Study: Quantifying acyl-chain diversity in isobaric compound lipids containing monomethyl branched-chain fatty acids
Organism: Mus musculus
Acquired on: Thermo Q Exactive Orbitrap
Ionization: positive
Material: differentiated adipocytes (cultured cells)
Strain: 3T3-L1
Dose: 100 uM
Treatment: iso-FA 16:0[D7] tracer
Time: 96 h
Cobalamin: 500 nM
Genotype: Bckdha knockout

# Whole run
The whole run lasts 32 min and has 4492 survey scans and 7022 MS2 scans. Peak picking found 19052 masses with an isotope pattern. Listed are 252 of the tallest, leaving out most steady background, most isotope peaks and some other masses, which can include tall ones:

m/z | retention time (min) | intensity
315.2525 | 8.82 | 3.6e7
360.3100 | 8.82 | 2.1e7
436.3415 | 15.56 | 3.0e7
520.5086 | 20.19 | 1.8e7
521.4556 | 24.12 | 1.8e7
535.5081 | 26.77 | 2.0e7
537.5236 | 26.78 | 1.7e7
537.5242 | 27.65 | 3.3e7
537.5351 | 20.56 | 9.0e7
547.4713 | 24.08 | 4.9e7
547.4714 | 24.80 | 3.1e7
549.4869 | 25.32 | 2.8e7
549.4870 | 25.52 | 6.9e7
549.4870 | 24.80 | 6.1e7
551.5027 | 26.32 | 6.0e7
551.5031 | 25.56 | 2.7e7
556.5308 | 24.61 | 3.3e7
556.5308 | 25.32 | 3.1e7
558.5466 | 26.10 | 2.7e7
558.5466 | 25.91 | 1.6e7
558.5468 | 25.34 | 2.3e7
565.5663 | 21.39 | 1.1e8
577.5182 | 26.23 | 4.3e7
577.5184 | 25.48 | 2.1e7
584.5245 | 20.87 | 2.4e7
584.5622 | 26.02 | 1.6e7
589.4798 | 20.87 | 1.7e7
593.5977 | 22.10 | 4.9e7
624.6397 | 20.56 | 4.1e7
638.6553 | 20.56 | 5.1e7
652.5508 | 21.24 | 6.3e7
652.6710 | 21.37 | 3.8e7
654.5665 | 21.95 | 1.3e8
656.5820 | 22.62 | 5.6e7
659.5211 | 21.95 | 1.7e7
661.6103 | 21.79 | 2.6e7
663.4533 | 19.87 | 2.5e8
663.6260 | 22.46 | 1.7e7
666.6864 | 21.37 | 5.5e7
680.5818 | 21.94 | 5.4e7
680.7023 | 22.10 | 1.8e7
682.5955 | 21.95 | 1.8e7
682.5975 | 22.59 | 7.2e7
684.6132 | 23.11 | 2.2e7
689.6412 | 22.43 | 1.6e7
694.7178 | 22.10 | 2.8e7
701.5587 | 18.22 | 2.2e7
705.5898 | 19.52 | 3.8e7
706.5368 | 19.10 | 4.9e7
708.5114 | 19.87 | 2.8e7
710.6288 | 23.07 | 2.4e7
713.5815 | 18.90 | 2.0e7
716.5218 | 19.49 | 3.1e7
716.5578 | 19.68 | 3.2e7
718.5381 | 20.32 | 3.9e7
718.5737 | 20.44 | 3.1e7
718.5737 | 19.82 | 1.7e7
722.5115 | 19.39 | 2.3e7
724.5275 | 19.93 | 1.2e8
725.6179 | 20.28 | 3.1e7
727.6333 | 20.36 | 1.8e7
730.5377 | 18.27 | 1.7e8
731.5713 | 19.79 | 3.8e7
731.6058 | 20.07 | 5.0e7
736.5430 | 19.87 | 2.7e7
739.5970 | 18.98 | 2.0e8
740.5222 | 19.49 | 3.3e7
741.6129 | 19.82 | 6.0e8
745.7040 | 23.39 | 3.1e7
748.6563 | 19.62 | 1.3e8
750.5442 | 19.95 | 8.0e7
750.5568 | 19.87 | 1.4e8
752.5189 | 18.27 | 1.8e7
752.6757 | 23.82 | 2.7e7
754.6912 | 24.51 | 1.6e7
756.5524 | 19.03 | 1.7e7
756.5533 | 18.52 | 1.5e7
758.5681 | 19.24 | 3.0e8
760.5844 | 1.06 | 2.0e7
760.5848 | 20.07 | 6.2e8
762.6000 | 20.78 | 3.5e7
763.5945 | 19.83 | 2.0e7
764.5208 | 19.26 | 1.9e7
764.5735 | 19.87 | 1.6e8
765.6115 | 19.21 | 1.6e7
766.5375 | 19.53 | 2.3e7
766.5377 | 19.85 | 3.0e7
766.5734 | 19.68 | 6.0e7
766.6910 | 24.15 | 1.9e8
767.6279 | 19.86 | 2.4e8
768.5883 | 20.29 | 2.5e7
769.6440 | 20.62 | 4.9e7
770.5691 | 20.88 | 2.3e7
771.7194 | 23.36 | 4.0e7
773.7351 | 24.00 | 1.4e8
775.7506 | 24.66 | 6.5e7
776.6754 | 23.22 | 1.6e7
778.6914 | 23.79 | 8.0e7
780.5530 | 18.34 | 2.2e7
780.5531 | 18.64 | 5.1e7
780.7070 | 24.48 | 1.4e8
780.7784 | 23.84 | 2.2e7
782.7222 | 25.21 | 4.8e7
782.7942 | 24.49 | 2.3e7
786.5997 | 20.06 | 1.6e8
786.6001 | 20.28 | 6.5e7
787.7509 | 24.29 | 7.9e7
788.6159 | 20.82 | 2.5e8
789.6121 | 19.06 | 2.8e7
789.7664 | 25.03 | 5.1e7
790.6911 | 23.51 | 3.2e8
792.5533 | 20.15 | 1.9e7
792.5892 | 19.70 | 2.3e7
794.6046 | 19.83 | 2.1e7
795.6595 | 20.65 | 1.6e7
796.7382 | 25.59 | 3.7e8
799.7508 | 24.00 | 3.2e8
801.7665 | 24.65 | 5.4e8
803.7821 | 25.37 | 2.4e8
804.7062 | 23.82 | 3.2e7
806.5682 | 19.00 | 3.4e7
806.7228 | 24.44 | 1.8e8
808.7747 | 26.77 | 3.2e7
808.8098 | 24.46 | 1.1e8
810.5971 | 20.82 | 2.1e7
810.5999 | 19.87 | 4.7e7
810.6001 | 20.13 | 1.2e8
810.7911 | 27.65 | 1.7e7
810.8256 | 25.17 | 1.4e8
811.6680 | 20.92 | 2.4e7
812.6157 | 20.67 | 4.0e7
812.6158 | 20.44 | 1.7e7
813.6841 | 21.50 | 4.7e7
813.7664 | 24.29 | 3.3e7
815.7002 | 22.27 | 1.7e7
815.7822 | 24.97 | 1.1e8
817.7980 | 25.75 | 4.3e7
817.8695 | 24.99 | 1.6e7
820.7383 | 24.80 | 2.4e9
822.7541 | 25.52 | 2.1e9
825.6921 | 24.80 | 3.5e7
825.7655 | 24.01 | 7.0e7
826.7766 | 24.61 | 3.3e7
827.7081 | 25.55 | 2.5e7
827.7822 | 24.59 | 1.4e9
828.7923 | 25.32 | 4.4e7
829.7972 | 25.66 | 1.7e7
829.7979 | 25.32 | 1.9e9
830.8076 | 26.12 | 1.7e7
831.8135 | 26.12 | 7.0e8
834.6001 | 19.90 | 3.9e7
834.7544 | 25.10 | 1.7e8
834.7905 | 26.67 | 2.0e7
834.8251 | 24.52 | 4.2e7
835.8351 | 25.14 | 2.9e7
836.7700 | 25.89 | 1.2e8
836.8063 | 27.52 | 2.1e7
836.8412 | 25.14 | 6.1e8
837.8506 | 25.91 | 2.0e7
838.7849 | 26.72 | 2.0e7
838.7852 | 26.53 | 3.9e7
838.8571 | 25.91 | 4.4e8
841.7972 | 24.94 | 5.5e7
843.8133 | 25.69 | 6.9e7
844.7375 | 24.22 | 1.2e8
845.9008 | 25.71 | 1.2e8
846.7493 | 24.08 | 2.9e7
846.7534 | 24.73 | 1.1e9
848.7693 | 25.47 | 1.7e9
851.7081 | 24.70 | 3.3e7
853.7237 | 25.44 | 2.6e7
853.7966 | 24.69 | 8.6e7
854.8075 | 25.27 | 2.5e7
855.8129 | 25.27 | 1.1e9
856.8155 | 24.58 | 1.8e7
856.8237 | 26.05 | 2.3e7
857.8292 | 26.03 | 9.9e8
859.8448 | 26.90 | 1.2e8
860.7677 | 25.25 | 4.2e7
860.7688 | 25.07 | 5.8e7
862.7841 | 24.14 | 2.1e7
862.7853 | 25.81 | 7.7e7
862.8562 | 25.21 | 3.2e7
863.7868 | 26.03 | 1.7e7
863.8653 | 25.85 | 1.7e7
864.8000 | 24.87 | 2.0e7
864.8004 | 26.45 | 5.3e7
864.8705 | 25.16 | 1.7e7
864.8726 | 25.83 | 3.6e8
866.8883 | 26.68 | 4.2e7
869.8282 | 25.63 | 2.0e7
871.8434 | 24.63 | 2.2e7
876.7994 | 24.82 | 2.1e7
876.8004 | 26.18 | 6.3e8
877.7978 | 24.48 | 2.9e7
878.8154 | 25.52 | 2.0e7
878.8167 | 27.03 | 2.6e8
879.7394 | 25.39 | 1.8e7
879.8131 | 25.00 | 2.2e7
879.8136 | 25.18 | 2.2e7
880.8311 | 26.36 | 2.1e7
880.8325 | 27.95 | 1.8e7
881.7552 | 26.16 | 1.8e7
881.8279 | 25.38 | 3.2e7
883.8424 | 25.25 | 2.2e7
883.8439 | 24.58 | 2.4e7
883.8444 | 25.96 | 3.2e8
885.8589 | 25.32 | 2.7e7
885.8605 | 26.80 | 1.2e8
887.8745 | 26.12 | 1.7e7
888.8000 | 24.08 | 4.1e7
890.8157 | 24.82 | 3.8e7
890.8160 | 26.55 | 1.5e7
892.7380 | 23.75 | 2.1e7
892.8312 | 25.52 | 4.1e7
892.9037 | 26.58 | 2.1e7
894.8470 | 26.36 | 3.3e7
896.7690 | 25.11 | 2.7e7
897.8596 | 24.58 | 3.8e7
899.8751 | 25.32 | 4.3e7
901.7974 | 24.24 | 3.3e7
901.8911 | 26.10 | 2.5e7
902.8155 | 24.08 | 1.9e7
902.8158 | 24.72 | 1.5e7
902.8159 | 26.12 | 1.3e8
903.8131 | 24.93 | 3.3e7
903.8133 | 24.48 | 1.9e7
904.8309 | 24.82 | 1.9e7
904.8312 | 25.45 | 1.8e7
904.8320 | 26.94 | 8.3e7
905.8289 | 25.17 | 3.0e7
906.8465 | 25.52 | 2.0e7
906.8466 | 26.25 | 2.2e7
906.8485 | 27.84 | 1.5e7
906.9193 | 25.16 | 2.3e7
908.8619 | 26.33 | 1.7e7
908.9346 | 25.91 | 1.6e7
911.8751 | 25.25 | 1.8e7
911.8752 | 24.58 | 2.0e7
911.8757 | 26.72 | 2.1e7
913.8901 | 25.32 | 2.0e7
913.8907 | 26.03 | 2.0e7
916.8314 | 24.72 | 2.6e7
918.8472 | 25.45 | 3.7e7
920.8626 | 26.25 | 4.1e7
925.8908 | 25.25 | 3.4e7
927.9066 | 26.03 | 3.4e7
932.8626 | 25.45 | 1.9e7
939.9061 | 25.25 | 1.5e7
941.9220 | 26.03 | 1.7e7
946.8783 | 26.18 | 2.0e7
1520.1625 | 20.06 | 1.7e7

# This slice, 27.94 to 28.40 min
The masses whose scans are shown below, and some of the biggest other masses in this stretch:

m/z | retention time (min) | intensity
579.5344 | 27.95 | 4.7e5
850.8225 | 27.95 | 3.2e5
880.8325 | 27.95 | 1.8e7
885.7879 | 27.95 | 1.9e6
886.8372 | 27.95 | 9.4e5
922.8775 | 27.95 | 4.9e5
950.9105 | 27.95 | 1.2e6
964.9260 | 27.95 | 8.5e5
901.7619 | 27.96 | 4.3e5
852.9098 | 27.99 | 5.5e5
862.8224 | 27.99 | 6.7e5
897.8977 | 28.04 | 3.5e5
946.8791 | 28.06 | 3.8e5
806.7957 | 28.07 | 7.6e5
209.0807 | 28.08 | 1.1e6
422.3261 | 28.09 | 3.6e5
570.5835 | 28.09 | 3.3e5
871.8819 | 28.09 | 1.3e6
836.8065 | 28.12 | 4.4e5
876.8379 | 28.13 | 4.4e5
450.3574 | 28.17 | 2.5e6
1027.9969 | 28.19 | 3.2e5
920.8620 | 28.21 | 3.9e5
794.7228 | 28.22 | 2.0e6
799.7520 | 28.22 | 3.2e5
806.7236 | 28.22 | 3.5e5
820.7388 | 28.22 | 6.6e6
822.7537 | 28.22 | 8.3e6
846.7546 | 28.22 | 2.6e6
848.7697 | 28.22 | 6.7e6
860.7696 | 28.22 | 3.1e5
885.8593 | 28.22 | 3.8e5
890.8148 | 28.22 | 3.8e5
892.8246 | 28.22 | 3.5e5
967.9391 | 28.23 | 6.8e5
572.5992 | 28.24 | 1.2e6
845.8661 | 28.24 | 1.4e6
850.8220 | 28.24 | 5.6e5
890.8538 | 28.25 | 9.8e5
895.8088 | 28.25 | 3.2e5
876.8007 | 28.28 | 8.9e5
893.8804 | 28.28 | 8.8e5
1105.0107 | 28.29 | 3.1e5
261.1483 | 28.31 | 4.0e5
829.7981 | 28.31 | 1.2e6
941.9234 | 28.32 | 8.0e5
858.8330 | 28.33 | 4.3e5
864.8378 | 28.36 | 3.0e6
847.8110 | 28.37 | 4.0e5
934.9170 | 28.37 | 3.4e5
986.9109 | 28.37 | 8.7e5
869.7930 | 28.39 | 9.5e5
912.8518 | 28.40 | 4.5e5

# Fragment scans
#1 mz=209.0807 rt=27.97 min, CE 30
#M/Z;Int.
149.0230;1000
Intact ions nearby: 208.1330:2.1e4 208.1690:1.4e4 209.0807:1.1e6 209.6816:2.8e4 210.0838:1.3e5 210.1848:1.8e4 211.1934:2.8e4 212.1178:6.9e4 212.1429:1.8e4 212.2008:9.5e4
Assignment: Ion C11H13O4+, likely [M+H]+ of C11H12O4; structure open. Likely class: Benzene and substituted derivatives.
Structure candidates for C11H12O4 [M+H]+, most likely first:
  2-propoxycarbonylbenzoic acid, CCCOC(=O)c1ccccc1C(=O)O 27%
  not listed 73%
Annotated peaks:
  149.0230: C8H5O3+ (loss of C3H8O)

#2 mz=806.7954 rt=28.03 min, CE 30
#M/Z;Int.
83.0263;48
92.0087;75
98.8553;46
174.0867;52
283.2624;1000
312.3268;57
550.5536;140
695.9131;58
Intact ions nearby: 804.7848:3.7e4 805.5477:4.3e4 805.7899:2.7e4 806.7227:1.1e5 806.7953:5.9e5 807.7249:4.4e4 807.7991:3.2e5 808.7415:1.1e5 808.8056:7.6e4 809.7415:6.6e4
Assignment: Tentative composition C52H104NO4+. Another ion of the same compound would help confirm this.
Annotated peaks:
  283.2624: C18H35O2+
  550.5536: C36H72NO2+

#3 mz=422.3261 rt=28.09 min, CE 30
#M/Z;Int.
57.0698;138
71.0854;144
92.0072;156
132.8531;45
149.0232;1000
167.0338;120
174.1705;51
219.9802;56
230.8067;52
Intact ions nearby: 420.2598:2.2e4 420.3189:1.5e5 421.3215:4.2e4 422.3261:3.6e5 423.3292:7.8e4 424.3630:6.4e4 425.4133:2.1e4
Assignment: Ion C25H44NO4+, likely [M+NH4]+ of C25H40O4; structure open.
Annotated peaks:
  57.0698: C4H9+
  71.0854: C5H11+
  149.0232: C8H5O3+
  167.0338: C8H7O4+

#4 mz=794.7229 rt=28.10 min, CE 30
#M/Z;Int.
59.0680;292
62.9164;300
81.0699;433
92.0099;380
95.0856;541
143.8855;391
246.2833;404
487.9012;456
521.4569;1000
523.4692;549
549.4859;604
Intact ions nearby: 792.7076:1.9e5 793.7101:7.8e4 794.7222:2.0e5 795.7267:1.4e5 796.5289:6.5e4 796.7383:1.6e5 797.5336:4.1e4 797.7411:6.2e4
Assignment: Lipid: TG 46:1 (C49H92O6, [M+NH4]+). Only the total of carbons and double bonds is known.
Annotated peaks:
  81.0699: C6H9+
  95.0856: C7H11+
  521.4569: C33H61O4+
  523.4692: C33H63O4+
  549.4859: C35H65O4+

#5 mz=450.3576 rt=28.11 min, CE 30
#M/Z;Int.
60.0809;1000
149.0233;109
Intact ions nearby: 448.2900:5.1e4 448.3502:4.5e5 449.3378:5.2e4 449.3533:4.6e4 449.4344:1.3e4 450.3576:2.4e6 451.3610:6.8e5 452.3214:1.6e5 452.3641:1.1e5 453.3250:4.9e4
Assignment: The ion is C27H48NO4+.
Annotated peaks:
  60.0809: C3H10N+
  149.0233: C8H5O3+

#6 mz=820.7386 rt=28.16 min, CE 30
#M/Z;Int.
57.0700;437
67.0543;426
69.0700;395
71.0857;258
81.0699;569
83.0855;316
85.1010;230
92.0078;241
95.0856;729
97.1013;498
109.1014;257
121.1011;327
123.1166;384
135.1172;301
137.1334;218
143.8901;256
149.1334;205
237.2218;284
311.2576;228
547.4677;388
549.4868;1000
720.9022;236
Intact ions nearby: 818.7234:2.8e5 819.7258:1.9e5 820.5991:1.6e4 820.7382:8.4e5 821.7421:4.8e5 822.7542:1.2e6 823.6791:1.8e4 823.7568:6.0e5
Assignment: [M+NH4]+ of TG 48:2, C51H94O6 (rule-based lipid annotation).
Annotated peaks:
  57.0700: C4H9+
  67.0543: C5H7+
  69.0700: C5H9+
  71.0857: C5H11+
  81.0699: C6H9+
  83.0855: C6H11+
  85.1010: C6H13+
  95.0856: C7H11+
  97.1013: C7H13+
  109.1014: C8H13+
  121.1011: C9H13+
  123.1166: C9H15+
  135.1172: C10H15+
  311.2576: C19H35O3+
  549.4868: C35H65O4+

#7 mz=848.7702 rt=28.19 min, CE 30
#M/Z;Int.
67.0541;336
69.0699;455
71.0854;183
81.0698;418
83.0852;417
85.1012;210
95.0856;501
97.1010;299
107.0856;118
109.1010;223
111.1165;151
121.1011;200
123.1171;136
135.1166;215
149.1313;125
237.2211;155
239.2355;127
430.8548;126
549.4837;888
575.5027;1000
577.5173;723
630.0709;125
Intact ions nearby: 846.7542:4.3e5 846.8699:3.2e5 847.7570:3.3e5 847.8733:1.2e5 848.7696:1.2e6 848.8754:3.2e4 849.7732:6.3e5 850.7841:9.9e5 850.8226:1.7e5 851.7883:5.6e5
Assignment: triacylglycerol; TG 50:2; C53H98O6; [M+NH4]+. Only the total of carbons and double bonds is known.
Annotated peaks:
  67.0541: C5H7+
  69.0699: C5H9+
  71.0854: C5H11+
  81.0698: C6H9+
  83.0852: C6H11+
  85.1012: C6H13+
  95.0856: C7H11+
  97.1010: C7H13+
  107.0856: C8H11+
  109.1010: C8H13+
  111.1165: C8H15+
  121.1011: C9H13+
  123.1171: C9H15+
  135.1166: C10H15+
  149.1313: C11H17+
  237.2211: C16H29O+
  239.2355: C16H31O+
  575.5027: C37H67O4+
  577.5173: C37H69O4+

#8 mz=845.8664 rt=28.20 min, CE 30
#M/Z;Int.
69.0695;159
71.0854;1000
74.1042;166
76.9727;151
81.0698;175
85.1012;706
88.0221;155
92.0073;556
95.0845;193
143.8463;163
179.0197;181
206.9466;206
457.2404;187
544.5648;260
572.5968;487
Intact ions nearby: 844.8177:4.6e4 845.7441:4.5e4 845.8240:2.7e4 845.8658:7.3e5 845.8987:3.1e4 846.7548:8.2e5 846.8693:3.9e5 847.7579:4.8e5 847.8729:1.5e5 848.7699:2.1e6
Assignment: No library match. No confident formula. Fragments with one fitting formula: 85.1012 C6H13+, 81.0698 C6H9+, 71.0854 C5H11+, 69.0695 C5H9+.

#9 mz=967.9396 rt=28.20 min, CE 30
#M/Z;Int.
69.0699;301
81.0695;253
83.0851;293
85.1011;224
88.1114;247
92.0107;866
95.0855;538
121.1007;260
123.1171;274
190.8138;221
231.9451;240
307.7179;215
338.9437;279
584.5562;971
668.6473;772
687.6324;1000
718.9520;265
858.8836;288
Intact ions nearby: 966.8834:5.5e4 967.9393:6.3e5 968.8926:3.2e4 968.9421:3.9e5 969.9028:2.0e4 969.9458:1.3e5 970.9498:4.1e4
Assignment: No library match. No confident formula. Fragments with one fitting formula: 121.1007 C9H13+, 95.0855 C7H11+, 88.1114 C5H14N+, 85.1011 C6H13+, 83.0851 C6H11+, 81.0695 C6H9+, 69.0699 C5H9+.

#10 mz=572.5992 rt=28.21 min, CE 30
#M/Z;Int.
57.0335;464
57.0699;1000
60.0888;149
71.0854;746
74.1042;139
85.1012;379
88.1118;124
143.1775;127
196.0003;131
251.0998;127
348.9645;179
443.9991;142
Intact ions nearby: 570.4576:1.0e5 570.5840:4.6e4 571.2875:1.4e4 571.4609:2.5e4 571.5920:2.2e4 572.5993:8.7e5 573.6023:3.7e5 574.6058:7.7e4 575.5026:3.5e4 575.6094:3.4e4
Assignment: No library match. No confident formula. Fragments with one fitting formula: 88.1118 C5H14N+, 85.1012 C6H13+, 71.0854 C5H11+, 57.0699 C4H9+, 57.0335 C3H5O+.

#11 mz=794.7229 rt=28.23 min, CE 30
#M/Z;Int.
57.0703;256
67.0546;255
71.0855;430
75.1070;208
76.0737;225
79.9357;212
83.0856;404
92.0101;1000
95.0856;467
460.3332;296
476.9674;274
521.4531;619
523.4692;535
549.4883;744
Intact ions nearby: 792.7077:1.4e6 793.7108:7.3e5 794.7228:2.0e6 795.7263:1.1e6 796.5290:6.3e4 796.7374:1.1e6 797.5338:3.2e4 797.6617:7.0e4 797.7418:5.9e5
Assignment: The ion is C49H96NO6+. Likely class: Glycerolipids.
Annotated peaks:
  57.0703: C4H9+
  67.0546: C5H7+
  71.0855: C5H11+
  83.0856: C6H11+
  95.0856: C7H11+
  523.4692: C33H63O4+

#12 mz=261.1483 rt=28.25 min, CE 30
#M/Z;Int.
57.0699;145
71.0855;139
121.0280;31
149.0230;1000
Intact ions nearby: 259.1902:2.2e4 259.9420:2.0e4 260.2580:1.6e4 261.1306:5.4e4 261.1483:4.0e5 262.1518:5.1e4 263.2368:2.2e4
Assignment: The ion is C16H21O3+.
Annotated peaks:
  57.0699: C4H9+
  71.0855: C5H11+
  149.0230: C8H5O3+

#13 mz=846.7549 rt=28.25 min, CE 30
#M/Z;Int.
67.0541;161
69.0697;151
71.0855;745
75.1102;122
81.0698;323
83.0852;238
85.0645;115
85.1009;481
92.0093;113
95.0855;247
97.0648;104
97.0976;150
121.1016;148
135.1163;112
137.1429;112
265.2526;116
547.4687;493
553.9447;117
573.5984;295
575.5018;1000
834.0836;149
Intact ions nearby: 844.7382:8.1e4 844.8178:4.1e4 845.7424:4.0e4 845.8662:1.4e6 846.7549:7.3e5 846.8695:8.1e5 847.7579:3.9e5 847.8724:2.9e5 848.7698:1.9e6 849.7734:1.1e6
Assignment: Ion C53H100NO6+, likely [M+NH4]+ of C53H96O6; structure open. Likely class: Glycerolipids.
Annotated peaks:
  67.0541: C5H7+
  69.0697: C5H9+
  71.0855: C5H11+
  81.0698: C6H9+
  83.0852: C6H11+
  85.0645: C5H9O+
  85.1009: C6H13+
  95.0855: C7H11+
  97.0648: C6H9O+
  121.1016: C9H13+
  135.1163: C10H15+
  265.2526: C18H33O+
  575.5018: C37H67O4+

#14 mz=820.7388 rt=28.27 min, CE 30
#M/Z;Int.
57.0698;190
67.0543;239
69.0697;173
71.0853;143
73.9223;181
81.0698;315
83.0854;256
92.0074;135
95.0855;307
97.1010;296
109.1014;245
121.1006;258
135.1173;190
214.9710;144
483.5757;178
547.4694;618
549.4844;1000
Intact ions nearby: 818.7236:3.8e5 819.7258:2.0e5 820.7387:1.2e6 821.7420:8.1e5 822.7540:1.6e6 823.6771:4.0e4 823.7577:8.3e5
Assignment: Level 3: TG 48:2 | C51H94O6 | [M+NH4]+.
Annotated peaks:
  57.0698: C4H9+
  67.0543: C5H7+
  69.0697: C5H9+
  71.0853: C5H11+
  81.0698: C6H9+
  83.0854: C6H11+
  95.0855: C7H11+
  97.1010: C7H13+
  109.1014: C8H13+
  121.1006: C9H13+
  135.1173: C10H15+
  547.4694: C35H63O4+
  549.4844: C35H65O4+

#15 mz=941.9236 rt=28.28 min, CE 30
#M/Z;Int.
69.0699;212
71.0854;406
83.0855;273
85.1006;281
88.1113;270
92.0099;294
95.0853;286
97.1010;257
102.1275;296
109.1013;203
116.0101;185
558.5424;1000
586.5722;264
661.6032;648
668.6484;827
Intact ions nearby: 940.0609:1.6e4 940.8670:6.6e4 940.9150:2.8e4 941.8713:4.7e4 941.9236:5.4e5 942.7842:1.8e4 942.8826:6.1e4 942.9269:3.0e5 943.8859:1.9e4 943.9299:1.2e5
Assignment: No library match. No confident formula. Fragments with one fitting formula: 109.1013 C8H13+, 102.1275 C6H16N+, 97.1010 C7H13+, 95.0853 C7H11+, 88.1113 C5H14N+, 85.1006 C6H13+, 83.0855 C6H11+, 71.0854 C5H11+, 69.0699 C5H9+.

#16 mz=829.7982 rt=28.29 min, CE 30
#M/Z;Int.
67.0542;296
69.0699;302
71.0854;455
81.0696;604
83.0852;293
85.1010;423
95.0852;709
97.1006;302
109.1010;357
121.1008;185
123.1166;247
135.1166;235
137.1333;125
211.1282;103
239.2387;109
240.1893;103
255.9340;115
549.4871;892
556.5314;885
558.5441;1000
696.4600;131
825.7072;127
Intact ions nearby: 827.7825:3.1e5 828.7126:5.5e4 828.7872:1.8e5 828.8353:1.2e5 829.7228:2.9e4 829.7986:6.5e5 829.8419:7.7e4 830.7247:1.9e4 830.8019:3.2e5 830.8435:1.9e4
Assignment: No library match. No confident formula. Fragments with one fitting formula: 135.1166 C10H15+, 123.1166 C9H15+, 121.1008 C9H13+, 109.1010 C8H13+, 97.1006 C7H13+, 95.0852 C7H11+, 85.1010 C6H13+, 83.0852 C6H11+, 81.0696 C6H9+, 71.0854 C5H11+, 69.0699 C5H9+, 67.0542 C5H7+.

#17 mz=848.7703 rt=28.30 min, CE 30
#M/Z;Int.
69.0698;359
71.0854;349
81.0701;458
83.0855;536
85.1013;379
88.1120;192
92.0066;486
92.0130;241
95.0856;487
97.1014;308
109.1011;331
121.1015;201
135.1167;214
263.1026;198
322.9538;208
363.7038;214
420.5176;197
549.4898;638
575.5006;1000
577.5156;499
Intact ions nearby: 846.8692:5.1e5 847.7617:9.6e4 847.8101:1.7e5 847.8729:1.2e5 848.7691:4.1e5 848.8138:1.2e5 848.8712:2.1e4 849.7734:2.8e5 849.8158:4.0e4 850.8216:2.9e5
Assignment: The ion is C53H102NO6+. Likely class: Glycerolipids.
Annotated peaks:
  69.0698: C5H9+
  71.0854: C5H11+
  81.0701: C6H9+
  83.0855: C6H11+
  85.1013: C6H13+
  95.0856: C7H11+
  97.1014: C7H13+
  109.1011: C8H13+
  121.1015: C9H13+
  135.1167: C10H15+
  575.5006: C37H67O4+
  577.5156: C37H69O4+

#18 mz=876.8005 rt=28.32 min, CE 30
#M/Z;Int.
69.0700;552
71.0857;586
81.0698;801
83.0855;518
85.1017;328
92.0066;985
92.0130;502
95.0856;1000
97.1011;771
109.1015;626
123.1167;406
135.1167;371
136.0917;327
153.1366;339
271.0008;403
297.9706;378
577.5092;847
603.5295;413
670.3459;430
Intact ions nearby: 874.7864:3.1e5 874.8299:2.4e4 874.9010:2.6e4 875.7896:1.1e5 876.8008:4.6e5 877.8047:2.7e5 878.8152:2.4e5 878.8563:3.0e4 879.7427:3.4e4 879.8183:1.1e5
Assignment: The ion is C55H106NO6+. Likely class: Glycerolipids.
Annotated peaks:
  69.0700: C5H9+
  71.0857: C5H11+
  81.0698: C6H9+
  83.0855: C6H11+
  85.1017: C6H13+
  95.0856: C7H11+
  97.1011: C7H13+
  109.1015: C8H13+
  123.1167: C9H15+
  135.1167: C10H15+

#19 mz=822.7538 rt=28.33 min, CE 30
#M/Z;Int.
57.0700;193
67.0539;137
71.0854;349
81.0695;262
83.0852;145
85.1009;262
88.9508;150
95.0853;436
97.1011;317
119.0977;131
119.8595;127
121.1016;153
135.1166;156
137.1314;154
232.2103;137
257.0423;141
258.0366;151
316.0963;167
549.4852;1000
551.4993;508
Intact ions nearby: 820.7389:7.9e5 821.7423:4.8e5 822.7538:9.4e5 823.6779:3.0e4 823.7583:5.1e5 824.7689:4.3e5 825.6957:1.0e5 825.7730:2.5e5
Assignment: Level 3: TG 48:1 | C51H96O6 | [M+NH4]+. Sum composition; the individual chains are not resolved.
Annotated peaks:
  57.0700: C4H9+
  67.0539: C5H7+
  71.0854: C5H11+
  81.0695: C6H9+
  83.0852: C6H11+
  85.1009: C6H13+
  95.0853: C7H11+
  97.1011: C7H13+
  121.1016: C9H13+
  135.1166: C10H15+
  137.1314: C10H17+
  549.4852: C35H65O4+

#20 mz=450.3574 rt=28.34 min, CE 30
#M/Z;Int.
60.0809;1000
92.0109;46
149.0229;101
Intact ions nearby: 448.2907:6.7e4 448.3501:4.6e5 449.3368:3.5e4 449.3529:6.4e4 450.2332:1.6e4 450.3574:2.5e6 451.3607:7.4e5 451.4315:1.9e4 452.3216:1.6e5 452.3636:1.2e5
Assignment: The ion is C27H48NO4+.
Annotated peaks:
  60.0809: C3H10N+
  149.0229: C8H5O3+

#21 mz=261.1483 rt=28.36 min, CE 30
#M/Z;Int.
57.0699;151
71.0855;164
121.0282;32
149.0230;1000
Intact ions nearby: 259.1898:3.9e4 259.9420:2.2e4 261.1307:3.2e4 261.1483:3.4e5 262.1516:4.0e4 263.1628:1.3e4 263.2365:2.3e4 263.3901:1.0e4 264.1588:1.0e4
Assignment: The ion is C16H21O3+. Likely class: Benzene and substituted derivatives.
Annotated peaks:
  57.0699: C4H9+
  71.0855: C5H11+
  149.0230: C8H5O3+

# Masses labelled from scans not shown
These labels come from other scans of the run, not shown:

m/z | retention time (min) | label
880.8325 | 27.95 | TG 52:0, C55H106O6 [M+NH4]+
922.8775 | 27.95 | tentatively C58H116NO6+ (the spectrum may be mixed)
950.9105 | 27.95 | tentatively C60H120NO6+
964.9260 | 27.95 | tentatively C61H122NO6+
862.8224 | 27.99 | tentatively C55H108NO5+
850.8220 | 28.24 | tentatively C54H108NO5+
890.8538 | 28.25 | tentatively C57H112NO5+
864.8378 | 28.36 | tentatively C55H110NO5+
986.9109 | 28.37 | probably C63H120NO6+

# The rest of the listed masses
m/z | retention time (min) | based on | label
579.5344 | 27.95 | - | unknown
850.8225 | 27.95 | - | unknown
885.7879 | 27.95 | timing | probably [M+Na]+ of the molecule that gives 880.8325 (TG 52:0)
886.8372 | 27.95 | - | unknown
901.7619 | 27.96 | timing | probably [M+K]+ of the molecule that gives 880.8325 (TG 52:0)
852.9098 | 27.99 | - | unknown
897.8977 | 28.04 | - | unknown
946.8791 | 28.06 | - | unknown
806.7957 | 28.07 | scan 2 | tentatively C52H104NO4+
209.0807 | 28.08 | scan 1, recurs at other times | probably C11H12O4 [M+H]+ (perhaps background, or a peak's tail)
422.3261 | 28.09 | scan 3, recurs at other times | probably C25H40O4 [M+NH4]+ (perhaps background, or a peak's tail)
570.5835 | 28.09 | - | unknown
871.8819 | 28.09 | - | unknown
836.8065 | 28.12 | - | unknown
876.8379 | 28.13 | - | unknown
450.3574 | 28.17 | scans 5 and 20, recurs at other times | C27H48NO4+ (perhaps background, or a peak's tail)
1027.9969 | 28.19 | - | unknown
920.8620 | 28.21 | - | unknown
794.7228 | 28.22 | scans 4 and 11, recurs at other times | TG 46:1, C49H92O6 [M+NH4]+ (perhaps background, or a peak's tail)
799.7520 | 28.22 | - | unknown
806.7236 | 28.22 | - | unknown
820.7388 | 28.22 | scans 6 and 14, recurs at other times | TG 48:2, C51H94O6 [M+NH4]+ (perhaps background, or a peak's tail)
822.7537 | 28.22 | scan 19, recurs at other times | TG 48:1, C51H96O6 [M+NH4]+ (perhaps background, or a peak's tail)
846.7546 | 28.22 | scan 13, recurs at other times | probably C53H96O6 [M+NH4]+ (perhaps background, or a peak's tail)
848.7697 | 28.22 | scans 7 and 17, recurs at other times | TG 50:2, C53H98O6 [M+NH4]+ (perhaps background, or a peak's tail)
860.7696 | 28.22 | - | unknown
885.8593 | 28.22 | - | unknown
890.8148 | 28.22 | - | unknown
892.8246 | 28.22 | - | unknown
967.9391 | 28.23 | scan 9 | unknown
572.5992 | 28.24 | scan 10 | unknown
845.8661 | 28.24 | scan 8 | unknown
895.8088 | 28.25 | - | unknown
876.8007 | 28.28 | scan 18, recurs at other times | C55H106NO6+ (perhaps background, or a peak's tail)
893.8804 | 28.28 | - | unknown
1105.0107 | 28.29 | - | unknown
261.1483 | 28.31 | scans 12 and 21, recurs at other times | C16H21O3+ (perhaps background, or a peak's tail)
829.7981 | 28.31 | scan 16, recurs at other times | unknown (perhaps background, or a peak's tail)
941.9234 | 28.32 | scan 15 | unknown
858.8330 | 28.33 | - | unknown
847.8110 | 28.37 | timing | probably [M+H]+ of the molecule that gives 864.8378 (tentatively C55H106O5)
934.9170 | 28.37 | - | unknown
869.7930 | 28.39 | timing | probably [M+Na]+ of the molecule that gives 864.8378 (tentatively C55H106O5)
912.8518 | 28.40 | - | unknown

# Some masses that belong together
- At 27.95 min, 3 masses probably come from one molecule, TG 52:0 (C55H106O6): 880.8325 [M+NH4]+, 885.7879 [M+Na]+ and 901.7619 [M+K]+.
- At 28.36 min, 3 masses probably come from one molecule, C55H106O5: 864.8378 [M+NH4]+, 847.8110 [M+H]+ and 869.7930 [M+Na]+.